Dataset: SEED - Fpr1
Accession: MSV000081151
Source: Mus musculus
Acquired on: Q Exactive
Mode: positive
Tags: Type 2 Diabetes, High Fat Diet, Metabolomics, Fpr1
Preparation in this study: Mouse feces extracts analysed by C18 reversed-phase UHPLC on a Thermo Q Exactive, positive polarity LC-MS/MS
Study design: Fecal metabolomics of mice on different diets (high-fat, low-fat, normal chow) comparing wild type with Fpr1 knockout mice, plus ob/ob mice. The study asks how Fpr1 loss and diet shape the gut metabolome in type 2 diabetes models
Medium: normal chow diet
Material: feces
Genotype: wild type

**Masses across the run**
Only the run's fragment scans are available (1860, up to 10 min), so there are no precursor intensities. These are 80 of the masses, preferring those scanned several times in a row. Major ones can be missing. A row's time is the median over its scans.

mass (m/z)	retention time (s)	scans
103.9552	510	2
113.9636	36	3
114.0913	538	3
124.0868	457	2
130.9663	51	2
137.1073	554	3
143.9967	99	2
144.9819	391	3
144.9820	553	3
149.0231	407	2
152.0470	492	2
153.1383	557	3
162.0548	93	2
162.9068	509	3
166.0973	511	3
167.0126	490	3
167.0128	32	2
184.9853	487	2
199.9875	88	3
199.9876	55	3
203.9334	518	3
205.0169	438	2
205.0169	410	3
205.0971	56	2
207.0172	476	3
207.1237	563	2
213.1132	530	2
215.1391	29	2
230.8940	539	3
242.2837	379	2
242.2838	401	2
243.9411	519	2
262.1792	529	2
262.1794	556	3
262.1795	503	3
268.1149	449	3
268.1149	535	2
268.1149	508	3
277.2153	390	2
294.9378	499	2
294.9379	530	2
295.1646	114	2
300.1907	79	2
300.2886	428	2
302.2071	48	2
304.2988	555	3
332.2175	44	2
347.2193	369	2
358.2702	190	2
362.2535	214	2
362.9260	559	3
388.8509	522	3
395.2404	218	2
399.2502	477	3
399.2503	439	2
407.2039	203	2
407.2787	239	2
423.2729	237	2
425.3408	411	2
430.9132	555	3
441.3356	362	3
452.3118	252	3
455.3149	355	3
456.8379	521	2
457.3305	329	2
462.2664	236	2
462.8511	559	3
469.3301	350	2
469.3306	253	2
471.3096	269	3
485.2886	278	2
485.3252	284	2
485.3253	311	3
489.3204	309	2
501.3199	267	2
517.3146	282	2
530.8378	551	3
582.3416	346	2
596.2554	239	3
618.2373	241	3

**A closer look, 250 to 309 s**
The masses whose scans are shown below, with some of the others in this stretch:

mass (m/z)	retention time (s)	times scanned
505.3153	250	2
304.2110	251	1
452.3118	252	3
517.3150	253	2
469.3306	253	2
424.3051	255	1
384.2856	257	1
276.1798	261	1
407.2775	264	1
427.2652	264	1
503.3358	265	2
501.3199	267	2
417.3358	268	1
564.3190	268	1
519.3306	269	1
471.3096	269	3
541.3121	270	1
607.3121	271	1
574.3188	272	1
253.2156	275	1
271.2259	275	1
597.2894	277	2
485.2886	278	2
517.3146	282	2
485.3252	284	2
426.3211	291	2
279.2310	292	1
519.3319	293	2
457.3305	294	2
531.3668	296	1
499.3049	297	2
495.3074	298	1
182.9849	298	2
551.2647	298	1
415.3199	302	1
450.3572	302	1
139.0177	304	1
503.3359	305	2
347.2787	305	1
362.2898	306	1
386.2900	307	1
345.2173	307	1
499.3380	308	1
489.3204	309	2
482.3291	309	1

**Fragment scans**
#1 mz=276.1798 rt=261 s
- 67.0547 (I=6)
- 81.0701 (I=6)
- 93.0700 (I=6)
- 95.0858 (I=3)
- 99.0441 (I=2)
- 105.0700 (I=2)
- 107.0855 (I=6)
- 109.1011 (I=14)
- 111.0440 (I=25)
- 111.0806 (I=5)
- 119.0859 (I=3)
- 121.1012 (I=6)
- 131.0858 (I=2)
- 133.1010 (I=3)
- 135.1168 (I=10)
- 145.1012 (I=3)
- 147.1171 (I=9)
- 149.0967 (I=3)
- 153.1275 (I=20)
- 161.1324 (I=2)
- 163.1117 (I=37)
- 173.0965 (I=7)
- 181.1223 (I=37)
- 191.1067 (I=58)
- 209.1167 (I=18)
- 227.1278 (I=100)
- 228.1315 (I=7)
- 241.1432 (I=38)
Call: Level 3: related to the [M+NH4]+ ion of 4-Oxododecanedioic acid, O=C(O)CCCCCCCC(=O)CCC(=O)O, with +CH2 (+14.0157 Da). That gives C13H22O5 ([M+NH4]+). The formula is firmer than the structure.
Peak formulas, by exact mass: 93.0700 C7H9+; 95.0858 C7H11+ (loss of C6H15NO5); 99.0441 C5H7O2+ (loss of C8H19NO3); 105.0700 C8H9+; 107.0855 C8H11+; 109.1011 C8H13+ (loss of C5H13NO5); 111.0440 C6H7O2+; 111.0806 C7H11O+ (loss of C6H15NO4); 119.0859 C9H11+; 121.1012 C9H13+; 131.0858 C10H11+; 133.1010 C10H13+; 135.1168 C10H15+; 145.1012 C11H13+; 147.1171 C11H15+; 149.0967 C10H13O+; 153.1275 C10H17O+ (loss of C3H9NO4); 161.1324 C12H17+; 163.1117 C11H15O+; 173.0965 C12H13O+; 181.1223 C11H17O2+; 191.1067 C12H15O2+; 209.1167 C12H17O3+; 227.1278 C12H19O4+; 241.1432 C13H21O4+ (loss of H2O + NH3)

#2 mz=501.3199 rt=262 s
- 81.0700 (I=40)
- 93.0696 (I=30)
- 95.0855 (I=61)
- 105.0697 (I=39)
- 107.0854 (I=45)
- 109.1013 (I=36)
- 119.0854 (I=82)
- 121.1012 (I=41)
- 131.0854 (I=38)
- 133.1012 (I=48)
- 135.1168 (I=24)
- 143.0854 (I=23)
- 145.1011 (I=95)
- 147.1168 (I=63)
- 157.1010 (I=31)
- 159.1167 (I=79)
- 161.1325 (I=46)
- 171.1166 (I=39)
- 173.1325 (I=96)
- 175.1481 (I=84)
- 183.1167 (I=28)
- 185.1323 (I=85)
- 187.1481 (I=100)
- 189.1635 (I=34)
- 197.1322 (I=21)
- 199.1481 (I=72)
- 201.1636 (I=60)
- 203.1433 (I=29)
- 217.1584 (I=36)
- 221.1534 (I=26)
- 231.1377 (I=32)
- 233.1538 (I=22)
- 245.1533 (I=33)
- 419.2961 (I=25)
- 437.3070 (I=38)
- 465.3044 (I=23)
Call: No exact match. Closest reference: Bridgesigenin A, CC1(CO)CC2C3=CCC4C5(C)CCC(O)C(C)(C)C5CCC4(C)C3(C)C3CC2(CC1O)C(=O)O3 ([M+H]+ 487.3418), shifted by +13.9793 (+O -H2). So [M+H]+ of C30H44O6. Most simply CH2 oxidized to a carbonyl, position undetermined. The formula is firmer than the structure.
Peak formulas, by exact mass: 105.0697 C8H9+; 107.0854 C8H11+; 109.1013 C8H13+; 119.0854 C9H11+; 121.1012 C9H13+; 131.0854 C10H11+; 133.1012 C10H13+; 135.1168 C10H15+; 143.0854 C11H11+; 145.1011 C11H13+; 147.1168 C11H15+; 157.1010 C12H13+; 159.1167 C12H15+; 161.1325 C12H17+; 171.1166 C13H15+; 173.1325 C13H17+; 175.1481 C13H19+; 183.1167 C14H15+; 185.1323 C14H17+; 187.1481 C14H19+; 189.1635 C14H21+; 197.1322 C15H17+; 199.1481 C15H19+; 201.1636 C15H21+; 203.1433 C14H19O+; 217.1584 C15H21O+; 231.1377 C15H19O2+; 233.1538 C15H21O2+; 245.1533 C16H21O2+; 437.3070 C29H41O3+ (loss of CH2O2 + H2O)

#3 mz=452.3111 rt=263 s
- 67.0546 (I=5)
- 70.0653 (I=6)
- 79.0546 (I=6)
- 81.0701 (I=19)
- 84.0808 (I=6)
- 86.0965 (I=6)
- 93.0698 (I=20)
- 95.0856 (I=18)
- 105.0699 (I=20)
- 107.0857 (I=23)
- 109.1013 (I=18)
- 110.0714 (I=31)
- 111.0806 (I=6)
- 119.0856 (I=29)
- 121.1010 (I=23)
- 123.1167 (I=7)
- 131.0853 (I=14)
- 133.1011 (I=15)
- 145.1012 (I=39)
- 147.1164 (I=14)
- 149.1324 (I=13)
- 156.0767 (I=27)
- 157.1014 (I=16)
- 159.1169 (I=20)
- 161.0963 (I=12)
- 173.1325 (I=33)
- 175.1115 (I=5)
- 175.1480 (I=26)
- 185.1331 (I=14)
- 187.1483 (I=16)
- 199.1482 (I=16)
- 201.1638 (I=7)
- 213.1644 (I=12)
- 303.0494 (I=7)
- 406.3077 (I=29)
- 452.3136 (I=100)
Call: Likely formula C24H41N3O5 ([M+H]+, ion C24H42N3O5+). (p = 0.76).
Peak formulas, by exact mass: 67.0546 C5H7+; 70.0653 C4H8N+; 79.0546 C6H7+; 81.0701 C6H9+; 84.0808 C5H10N+; 86.0965 C5H12N+; 93.0698 C7H9+; 95.0856 C7H11+; 105.0699 C8H9+; 107.0857 C8H11+; 109.1013 C8H13+; 110.0714 C5H8N3+; 111.0806 C7H11O+; 119.0856 C9H11+; 121.1010 C9H13+; 123.1167 C9H15+; 131.0853 C10H11+; 133.1011 C10H13+; 145.1012 C11H13+; 147.1164 C11H15+; 149.1324 C11H17+; 156.0767 C6H10N3O2+; 157.1014 C12H13+; 159.1169 C12H15+; 161.0963 C11H13O+; 173.1325 C13H17+; 175.1115 C12H15O+; 175.1480 C13H19+; 185.1331 C14H17+; 187.1483 C14H19+; 199.1482 C15H19+; 201.1638 C15H21+; 213.1644 C16H21+; 406.3077 C23H40N3O3+ (loss of CH2O2); 452.3136 precursor
Possible structures for C24H41N3O5 [M+H]+ (probability): O=C(O)CCCCCCCCCCCCCCCCC(=O)NC(Cc1cnc[nH]1)C(=O)O (in silico), p=0.13; not listed, p=0.87

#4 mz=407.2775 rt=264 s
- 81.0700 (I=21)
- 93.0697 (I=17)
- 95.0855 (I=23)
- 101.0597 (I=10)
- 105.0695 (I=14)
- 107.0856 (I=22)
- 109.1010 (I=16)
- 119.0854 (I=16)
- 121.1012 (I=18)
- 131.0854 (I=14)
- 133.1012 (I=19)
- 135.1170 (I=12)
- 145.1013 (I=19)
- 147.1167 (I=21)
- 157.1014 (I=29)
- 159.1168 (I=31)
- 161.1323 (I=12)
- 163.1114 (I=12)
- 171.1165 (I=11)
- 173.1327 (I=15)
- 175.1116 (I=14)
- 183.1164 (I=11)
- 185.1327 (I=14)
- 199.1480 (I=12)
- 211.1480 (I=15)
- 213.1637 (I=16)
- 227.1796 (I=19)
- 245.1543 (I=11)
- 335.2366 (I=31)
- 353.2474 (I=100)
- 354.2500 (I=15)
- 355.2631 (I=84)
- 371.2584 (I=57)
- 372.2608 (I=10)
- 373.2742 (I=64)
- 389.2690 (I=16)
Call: [M+H]+ of C24H38O5; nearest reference CC(CCC(=O)O)C1CCC2C3C(=O)C(O)C4CC(O)CCC4(C)C3CCC12C, or a close isomer.
Peak formulas, by exact mass: 81.0700 C6H9+; 93.0697 C7H9+; 95.0855 C7H11+; 105.0695 C8H9+; 107.0856 C8H11+; 109.1010 C8H13+; 119.0854 C9H11+; 121.1012 C9H13+; 131.0854 C10H11+; 133.1012 C10H13+; 135.1170 C10H15+; 145.1013 C11H13+; 147.1167 C11H15+; 157.1014 C12H13+; 159.1168 C12H15+; 161.1323 C12H17+; 163.1114 C11H15O+; 171.1165 C13H15+; 173.1327 C13H17+; 175.1116 C12H15O+; 183.1164 C14H15+; 185.1327 C14H17+; 199.1480 C15H19+; 211.1480 C16H19+; 335.2366 C24H31O+; 353.2474 C24H33O2+ (loss of 3 H2O); 371.2584 C24H35O3+ (loss of 2 H2O); 389.2690 C24H37O4+ (loss of H2O)

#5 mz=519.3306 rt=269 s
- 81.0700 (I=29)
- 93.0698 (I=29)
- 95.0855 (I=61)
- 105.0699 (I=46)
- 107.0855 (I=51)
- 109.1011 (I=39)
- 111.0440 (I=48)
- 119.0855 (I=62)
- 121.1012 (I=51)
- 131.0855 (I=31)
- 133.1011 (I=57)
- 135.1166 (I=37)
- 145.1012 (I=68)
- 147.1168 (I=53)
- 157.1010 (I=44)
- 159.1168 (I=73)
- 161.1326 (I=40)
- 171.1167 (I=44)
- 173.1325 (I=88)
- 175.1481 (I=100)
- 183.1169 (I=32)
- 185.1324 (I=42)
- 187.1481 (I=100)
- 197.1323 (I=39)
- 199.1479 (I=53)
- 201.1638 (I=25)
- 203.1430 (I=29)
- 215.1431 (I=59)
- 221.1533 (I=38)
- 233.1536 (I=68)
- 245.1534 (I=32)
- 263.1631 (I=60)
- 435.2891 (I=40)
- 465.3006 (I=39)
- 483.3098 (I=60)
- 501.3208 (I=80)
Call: Ion formula probably C30H47O7+. (p = 0.88).
Peak formulas, by exact mass: 81.0700 C6H9+; 93.0698 C7H9+; 95.0855 C7H11+; 105.0699 C8H9+; 107.0855 C8H11+; 109.1011 C8H13+; 111.0440 C6H7O2+; 119.0855 C9H11+; 121.1012 C9H13+; 131.0855 C10H11+; 133.1011 C10H13+; 135.1166 C10H15+; 145.1012 C11H13+; 147.1168 C11H15+; 157.1010 C12H13+; 159.1168 C12H15+; 161.1326 C12H17+; 171.1167 C13H15+; 173.1325 C13H17+; 175.1481 C13H19+; 183.1169 C14H15+; 185.1324 C14H17+; 187.1481 C14H19+; 197.1323 C15H17+; 199.1479 C15H19+; 201.1638 C15H21+; 203.1430 C14H19O+; 215.1431 C15H19O+; 221.1533 C14H21O2+; 233.1536 C15H21O2+; 245.1534 C16H21O2+; 263.1631 C16H23O3+; 435.2891 C29H39O3+; 465.3006 C30H41O4+ (loss of 3 H2O); 483.3098 C30H43O5+ (loss of 2 H2O); 501.3208 C30H45O6+ (loss of H2O)

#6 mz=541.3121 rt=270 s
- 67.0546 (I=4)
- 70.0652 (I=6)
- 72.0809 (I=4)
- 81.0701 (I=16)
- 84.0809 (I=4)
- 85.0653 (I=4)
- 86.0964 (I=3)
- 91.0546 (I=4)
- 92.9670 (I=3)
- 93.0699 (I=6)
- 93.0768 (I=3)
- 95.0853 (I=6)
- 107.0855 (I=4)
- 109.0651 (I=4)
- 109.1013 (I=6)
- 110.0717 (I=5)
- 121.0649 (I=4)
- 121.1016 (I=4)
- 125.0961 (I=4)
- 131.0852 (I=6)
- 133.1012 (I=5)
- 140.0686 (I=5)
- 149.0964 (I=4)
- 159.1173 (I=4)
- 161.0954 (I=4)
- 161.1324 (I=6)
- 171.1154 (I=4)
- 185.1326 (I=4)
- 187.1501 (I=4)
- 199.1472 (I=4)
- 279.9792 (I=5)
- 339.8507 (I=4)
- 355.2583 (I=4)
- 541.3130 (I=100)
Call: Fragments with one fitting formula: 161.1324 C12H17+, 159.1173 C12H15+, 149.0964 C10H13O+, 133.1012 C10H13+, 131.0852 C10H11+, 125.0961 C8H13O+, 121.1016 C9H13+, 121.0649 C8H9O+, 109.1013 C8H13+, 109.0651 C7H9O+, 107.0855 C8H11+, 95.0853 C7H11+, 93.0699 C7H9+, 91.0546 C7H7+, 86.0964 C5H12N+, 85.0653 C5H9O+, 84.0809 C5H10N+, 81.0701 C6H9+, 72.0809 C4H10N+, 70.0652 C4H8N+, 67.0546 C5H7+. Often a marker: 91.0546 (benzyl or tropylium), 86.0964 (leucine or isoleucine immonium), 84.0809 (lysine or pipecolate immonium); isomers are possible.

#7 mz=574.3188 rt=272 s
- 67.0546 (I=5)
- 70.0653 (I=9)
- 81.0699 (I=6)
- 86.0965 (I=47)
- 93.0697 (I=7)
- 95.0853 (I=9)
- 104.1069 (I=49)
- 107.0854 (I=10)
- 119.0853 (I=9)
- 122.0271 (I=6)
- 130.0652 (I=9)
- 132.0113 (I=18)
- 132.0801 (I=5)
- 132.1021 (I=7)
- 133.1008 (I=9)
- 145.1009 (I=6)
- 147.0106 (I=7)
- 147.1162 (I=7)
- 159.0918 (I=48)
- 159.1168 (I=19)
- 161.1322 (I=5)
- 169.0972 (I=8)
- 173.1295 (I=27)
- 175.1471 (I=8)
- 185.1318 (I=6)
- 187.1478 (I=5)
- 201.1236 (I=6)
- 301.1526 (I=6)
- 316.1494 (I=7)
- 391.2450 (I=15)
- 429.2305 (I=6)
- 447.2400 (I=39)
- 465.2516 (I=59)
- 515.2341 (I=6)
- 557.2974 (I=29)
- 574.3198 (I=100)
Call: Fragments with one fitting formula: 169.0972 C8H13N2O2+, 161.1322 C12H17+, 159.1168 C12H15+, 159.0918 C10H11N2+, 147.1162 C11H15+, 145.1009 C11H13+, 133.1008 C10H13+, 132.1021 C6H14NO2+, 132.0801 C9H10N+, 130.0652 C9H8N+, 119.0853 C9H11+, 107.0854 C8H11+, 104.1069 C5H14NO+, 95.0853 C7H11+, 93.0697 C7H9+, 86.0965 C5H12N+, 81.0699 C6H9+, 70.0653 C4H8N+, 67.0546 C5H7+. Often a marker: 159.0918 (tryptophan immonium), 104.1069 (choline), 86.0965 (leucine or isoleucine immonium); isomers are possible.

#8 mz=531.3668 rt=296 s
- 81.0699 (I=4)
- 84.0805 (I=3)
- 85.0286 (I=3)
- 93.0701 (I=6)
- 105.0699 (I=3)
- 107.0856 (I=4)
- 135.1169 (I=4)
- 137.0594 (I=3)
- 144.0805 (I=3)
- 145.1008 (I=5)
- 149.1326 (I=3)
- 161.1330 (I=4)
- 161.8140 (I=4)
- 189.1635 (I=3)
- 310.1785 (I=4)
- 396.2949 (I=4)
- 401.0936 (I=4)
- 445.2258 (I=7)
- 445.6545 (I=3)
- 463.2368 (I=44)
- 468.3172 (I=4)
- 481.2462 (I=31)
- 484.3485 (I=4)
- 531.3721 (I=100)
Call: Fragments with one fitting formula: 161.1330 C12H17+, 149.1326 C11H17+, 145.1008 C11H13+, 144.0805 C10H10N+, 135.1169 C10H15+, 107.0856 C8H11+, 105.0699 C8H9+, 93.0701 C7H9+, 85.0286 C4H5O2+, 84.0805 C5H10N+, 81.0699 C6H9+.

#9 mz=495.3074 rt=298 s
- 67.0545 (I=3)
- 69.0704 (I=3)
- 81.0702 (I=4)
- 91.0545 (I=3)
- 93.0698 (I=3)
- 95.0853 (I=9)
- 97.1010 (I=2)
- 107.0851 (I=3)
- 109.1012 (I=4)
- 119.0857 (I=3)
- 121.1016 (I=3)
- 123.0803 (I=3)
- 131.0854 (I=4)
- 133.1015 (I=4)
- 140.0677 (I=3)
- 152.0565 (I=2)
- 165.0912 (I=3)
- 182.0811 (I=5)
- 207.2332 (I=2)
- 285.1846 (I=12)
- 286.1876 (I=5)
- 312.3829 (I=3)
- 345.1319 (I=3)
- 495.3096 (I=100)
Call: Likely formula C29H44O5 ([M+Na]+, ion C29H44NaO5+). Another ion of the same compound would help confirm this. (p = 0.85).
Peak formulas, by exact mass: 67.0545 C5H7+; 69.0704 C5H9+; 81.0702 C6H9+; 91.0545 C7H7+; 93.0698 C7H9+; 95.0853 C7H11+; 97.1010 C7H13+; 107.0851 C8H11+; 109.1012 C8H13+; 119.0857 C9H11+; 121.1016 C9H13+; 123.0803 C8H11O+; 131.0854 C10H11+; 133.1015 C10H13+; 165.0912 C10H13O2+; 285.1846 C19H25O2+; 495.3096 precursor

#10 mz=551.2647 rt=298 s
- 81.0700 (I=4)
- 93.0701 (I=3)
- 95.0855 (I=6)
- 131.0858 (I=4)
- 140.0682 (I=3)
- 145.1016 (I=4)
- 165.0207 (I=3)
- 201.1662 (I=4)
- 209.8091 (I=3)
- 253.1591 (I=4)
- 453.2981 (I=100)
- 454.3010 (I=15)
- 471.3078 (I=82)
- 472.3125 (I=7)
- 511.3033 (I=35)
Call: Likely formula C27H44O8S ([M+Na]+, ion C27H44NaO8S+). (p = 0.89). Class: Steroids and steroid derivatives.
Peak formulas, by exact mass: 95.0855 C7H11+; 145.1016 C11H13+; 453.2981 C27H42NaO4+ (loss of H2O4S); 471.3078 C27H44NaO5+ (loss of SO3)

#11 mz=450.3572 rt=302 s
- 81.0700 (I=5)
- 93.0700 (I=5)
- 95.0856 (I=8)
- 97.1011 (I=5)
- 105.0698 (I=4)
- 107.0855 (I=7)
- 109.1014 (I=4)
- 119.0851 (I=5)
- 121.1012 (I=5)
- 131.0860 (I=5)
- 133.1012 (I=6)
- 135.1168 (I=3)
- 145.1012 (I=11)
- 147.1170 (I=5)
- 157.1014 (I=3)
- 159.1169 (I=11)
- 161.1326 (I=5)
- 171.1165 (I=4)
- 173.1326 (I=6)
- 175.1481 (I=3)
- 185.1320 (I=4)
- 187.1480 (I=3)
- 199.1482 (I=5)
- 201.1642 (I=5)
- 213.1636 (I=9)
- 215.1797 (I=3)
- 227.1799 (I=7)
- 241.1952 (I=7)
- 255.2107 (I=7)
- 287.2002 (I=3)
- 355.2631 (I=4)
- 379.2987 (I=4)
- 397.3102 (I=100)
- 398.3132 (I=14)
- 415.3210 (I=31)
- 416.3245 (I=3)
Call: Likely formula C27H44O4 ([M+NH4]+, ion C27H48NO4+). (p = 0.90). Class: Steroids and steroid derivatives.
Peak formulas, by exact mass: 81.0700 C6H9+; 93.0700 C7H9+; 95.0856 C7H11+; 97.1011 C7H13+; 105.0698 C8H9+; 107.0855 C8H11+; 109.1014 C8H13+; 119.0851 C9H11+; 121.1012 C9H13+; 131.0860 C10H11+; 133.1012 C10H13+; 145.1012 C11H13+; 147.1170 C11H15+; 159.1169 C12H15+; 161.1326 C12H17+; 173.1326 C13H17+; 185.1320 C14H17+; 199.1482 C15H19+; 201.1642 C15H21+; 213.1636 C16H21+; 227.1799 C17H23+; 241.1952 C18H25+; 397.3102 C27H41O2+ (loss of 2 H2O + NH3); 415.3210 C27H43O3+ (loss of H2O + NH3)
Possible structures for C27H44O4 [M+NH4]+ (probability): 3beta,7alpha-Dihydroxy-5-cholestenoate, CC(CCCC(C)C1CCC2C3C(O)C=C4CC(O)CCC4(C)C3CCC12C)C(=O)O, p=0.17; CC(CCCC(C)C1CCC2C3=CCC4CC(O)CCC4(C)C3CC(O)C21C)C(=O)O (in silico), p=0.03; not listed, p=0.80

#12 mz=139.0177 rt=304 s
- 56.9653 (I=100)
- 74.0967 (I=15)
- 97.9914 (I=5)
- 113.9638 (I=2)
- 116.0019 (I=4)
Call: Likely inorganic or metal-containing ion. (p = 0.80)

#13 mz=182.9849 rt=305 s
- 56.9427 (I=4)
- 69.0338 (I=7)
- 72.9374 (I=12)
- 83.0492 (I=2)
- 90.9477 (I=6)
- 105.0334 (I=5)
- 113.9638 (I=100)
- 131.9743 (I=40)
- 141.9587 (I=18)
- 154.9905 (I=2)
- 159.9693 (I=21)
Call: Likely inorganic or metal-containing ion. (p = 0.80)

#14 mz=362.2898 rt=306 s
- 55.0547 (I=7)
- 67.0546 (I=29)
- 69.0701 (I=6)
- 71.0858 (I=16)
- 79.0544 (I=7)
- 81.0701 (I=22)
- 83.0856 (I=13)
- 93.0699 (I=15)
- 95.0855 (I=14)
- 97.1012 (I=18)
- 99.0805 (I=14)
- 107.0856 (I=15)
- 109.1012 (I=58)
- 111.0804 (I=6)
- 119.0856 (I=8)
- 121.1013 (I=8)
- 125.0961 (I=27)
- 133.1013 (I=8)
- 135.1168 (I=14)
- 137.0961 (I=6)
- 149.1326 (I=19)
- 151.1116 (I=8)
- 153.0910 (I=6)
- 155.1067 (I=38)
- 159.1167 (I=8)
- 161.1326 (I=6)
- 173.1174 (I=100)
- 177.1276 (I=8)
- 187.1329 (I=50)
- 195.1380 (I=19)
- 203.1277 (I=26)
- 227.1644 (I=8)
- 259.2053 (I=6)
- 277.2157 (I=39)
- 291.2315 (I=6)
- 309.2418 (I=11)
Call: Likely formula C19H36O5 ([M+NH4]+, ion C19H40NO5+). (p = 0.99). Class: Fatty Acyls.
Peak formulas, by exact mass: 55.0547 C4H7+; 67.0546 C5H7+; 69.0701 C5H9+; 71.0858 C5H11+; 79.0544 C6H7+; 81.0701 C6H9+; 83.0856 C6H11+; 93.0699 C7H9+; 95.0855 C7H11+; 97.1012 C7H13+; 99.0805 C6H11O+; 107.0856 C8H11+; 109.1012 C8H13+; 111.0804 C7H11O+; 119.0856 C9H11+; 121.1013 C9H13+; 125.0961 C8H13O+; 133.1013 C10H13+; 135.1168 C10H15+; 137.0961 C9H13O+; 149.1326 C11H17+; 151.1116 C10H15O+; 153.0910 C9H13O2+; 155.1067 C9H15O2+; 159.1167 C12H15+; 161.1326 C12H17+; 173.1174 C9H17O3+ (loss of C10H23NO2); 177.1276 C12H17O+; 187.1329 C10H19O3+ (loss of C9H21NO2); 195.1380 C12H19O2+; 203.1277 C10H19O4+ (loss of C9H21NO); 259.2053 C18H27O+; 277.2157 C18H29O2+; 291.2315 C19H31O2+; 309.2418 C19H33O3+ (loss of 2 H2O + NH3)

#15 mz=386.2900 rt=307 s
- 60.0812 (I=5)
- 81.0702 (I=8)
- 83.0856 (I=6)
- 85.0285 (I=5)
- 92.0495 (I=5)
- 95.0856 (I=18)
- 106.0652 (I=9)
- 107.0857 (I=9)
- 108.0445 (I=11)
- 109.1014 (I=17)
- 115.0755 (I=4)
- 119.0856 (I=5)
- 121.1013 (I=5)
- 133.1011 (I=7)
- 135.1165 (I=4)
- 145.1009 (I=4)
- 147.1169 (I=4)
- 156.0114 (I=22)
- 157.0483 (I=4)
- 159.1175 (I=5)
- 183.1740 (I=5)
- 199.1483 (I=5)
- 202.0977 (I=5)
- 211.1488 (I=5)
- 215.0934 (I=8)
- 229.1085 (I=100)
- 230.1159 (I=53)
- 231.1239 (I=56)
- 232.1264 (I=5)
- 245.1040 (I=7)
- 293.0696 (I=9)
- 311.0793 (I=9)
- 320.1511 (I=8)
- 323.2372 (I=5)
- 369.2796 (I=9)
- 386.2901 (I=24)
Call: Ion formula probably C21H40NO5+. This scan alone may not settle the call.

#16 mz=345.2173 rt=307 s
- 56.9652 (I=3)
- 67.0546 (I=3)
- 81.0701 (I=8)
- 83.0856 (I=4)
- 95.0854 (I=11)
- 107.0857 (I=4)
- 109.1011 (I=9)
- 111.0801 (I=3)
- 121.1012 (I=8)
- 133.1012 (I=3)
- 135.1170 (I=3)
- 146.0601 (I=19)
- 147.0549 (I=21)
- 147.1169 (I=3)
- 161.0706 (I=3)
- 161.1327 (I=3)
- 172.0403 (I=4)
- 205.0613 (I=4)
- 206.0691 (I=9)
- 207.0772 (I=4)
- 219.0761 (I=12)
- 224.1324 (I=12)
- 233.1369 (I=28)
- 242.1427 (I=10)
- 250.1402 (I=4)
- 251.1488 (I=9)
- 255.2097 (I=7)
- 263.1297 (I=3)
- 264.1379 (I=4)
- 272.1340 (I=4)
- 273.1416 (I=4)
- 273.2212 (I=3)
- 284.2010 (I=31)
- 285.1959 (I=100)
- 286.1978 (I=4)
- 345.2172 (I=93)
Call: Neutral losses: C2H4O2 to 285.1959. Fragments with one fitting formula: 121.1012 C9H13+, 109.1011 C8H13+, 95.0854 C7H11+, 81.0701 C6H9+. Tentative formulas, best first: C20H29N2O3+, score 0.21.

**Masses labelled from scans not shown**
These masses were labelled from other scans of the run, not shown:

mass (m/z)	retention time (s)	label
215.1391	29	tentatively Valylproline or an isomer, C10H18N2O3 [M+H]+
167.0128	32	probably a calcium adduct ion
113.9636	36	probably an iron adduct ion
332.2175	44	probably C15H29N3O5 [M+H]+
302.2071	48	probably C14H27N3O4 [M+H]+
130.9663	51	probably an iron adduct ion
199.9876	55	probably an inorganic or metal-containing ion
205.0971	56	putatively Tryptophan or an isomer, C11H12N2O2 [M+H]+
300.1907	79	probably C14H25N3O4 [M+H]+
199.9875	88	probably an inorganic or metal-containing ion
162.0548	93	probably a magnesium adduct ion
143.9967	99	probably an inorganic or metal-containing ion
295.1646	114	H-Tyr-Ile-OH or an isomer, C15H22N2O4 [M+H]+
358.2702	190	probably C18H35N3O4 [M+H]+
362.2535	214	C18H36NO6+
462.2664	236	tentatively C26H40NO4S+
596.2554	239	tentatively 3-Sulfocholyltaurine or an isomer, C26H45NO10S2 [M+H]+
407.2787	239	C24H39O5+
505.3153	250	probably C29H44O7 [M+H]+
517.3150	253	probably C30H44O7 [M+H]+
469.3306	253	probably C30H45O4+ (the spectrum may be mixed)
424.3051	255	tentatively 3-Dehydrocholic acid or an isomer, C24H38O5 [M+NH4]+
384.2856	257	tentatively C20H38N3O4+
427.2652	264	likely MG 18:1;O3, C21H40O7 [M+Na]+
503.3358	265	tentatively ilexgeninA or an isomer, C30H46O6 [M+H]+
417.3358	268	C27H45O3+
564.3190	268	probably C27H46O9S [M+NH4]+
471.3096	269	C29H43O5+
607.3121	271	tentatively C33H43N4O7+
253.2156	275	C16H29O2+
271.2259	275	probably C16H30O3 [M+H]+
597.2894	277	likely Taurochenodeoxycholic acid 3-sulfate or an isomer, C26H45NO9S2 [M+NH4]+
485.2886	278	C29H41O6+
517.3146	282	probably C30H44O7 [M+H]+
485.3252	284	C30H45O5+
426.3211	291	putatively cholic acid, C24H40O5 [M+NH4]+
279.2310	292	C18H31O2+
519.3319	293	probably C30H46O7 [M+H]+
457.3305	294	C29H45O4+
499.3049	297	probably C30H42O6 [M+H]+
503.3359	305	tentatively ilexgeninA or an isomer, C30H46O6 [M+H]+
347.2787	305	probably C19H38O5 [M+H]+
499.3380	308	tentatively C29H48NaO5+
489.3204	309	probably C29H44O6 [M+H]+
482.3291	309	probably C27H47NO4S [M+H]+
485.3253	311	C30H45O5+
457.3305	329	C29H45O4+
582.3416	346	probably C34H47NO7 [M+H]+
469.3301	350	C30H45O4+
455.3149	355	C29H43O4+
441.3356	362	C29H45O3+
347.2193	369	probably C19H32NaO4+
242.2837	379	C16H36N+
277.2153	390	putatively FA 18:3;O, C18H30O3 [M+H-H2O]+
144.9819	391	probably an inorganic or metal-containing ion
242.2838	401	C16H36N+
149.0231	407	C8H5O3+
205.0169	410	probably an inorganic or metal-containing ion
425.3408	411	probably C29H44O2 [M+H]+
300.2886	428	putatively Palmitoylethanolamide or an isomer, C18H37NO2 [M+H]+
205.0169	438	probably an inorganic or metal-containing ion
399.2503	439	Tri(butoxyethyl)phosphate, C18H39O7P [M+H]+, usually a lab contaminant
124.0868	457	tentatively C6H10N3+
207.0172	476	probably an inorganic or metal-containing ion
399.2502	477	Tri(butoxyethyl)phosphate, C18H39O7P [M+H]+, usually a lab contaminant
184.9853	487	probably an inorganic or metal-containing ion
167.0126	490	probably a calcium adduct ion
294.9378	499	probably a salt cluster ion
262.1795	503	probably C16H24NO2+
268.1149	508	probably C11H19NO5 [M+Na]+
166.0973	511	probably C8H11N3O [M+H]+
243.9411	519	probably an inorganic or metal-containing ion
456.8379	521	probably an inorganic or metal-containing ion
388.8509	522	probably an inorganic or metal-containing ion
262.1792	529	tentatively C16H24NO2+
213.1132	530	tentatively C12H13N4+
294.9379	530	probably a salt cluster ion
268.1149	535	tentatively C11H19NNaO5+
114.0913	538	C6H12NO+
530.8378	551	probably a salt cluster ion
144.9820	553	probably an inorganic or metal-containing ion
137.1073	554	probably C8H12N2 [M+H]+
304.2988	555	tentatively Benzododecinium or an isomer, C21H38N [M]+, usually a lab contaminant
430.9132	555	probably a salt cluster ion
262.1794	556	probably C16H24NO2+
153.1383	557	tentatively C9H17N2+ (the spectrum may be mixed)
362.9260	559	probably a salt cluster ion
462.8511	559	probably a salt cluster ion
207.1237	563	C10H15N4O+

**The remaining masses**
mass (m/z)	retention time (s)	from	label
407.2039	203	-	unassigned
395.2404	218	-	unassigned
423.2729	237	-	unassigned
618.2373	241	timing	probably [M+Na]+ of the molecule that gives 596.2554 (tentatively 3-Sulfocholyltaurine or an isomer)
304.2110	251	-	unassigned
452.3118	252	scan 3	probably C24H41N3O5 [M+H]+
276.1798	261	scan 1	probably C13H22O5 [M+NH4]+
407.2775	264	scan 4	tentatively CC(CCC(=O)O)C1CCC2C3C(=O)C(O)C4CC(O)CCC4(C)C3CCC12C or an isomer, C24H38O5 [M+H]+
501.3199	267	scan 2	probably C30H44O6 [M+H]+
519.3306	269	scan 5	tentatively C30H47O7+
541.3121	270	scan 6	unassigned
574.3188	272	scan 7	unassigned
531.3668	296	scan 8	unassigned
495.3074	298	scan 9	probably C29H44O5 [M+Na]+
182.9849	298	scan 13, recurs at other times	probably an inorganic or metal-containing ion (perhaps background, or a peak's tail)
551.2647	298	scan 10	probably C27H44O8S [M+Na]+
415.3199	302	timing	probably [M+H-H2O]+ of the molecule that gives 450.3572 (C27H44O4)
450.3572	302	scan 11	probably C27H44O4 [M+NH4]+
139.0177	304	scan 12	probably an inorganic or metal-containing ion
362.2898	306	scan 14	probably C19H36O5 [M+NH4]+
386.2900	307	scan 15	tentatively C21H40NO5+
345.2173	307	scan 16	unassigned
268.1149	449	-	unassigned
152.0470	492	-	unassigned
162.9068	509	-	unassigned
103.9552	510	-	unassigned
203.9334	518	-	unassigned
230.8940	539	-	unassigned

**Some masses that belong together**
- At 239 s, 2 masses probably come from one molecule, tentatively 3-Sulfocholyltaurine or an isomer (C26H45NO10S2): 596.2554 [M+H]+ and 618.2373 [M+Na]+.
- At 302 s, 2 masses probably come from one molecule, C27H44O4: 450.3572 [M+NH4]+ and 415.3199 [M+H-H2O]+.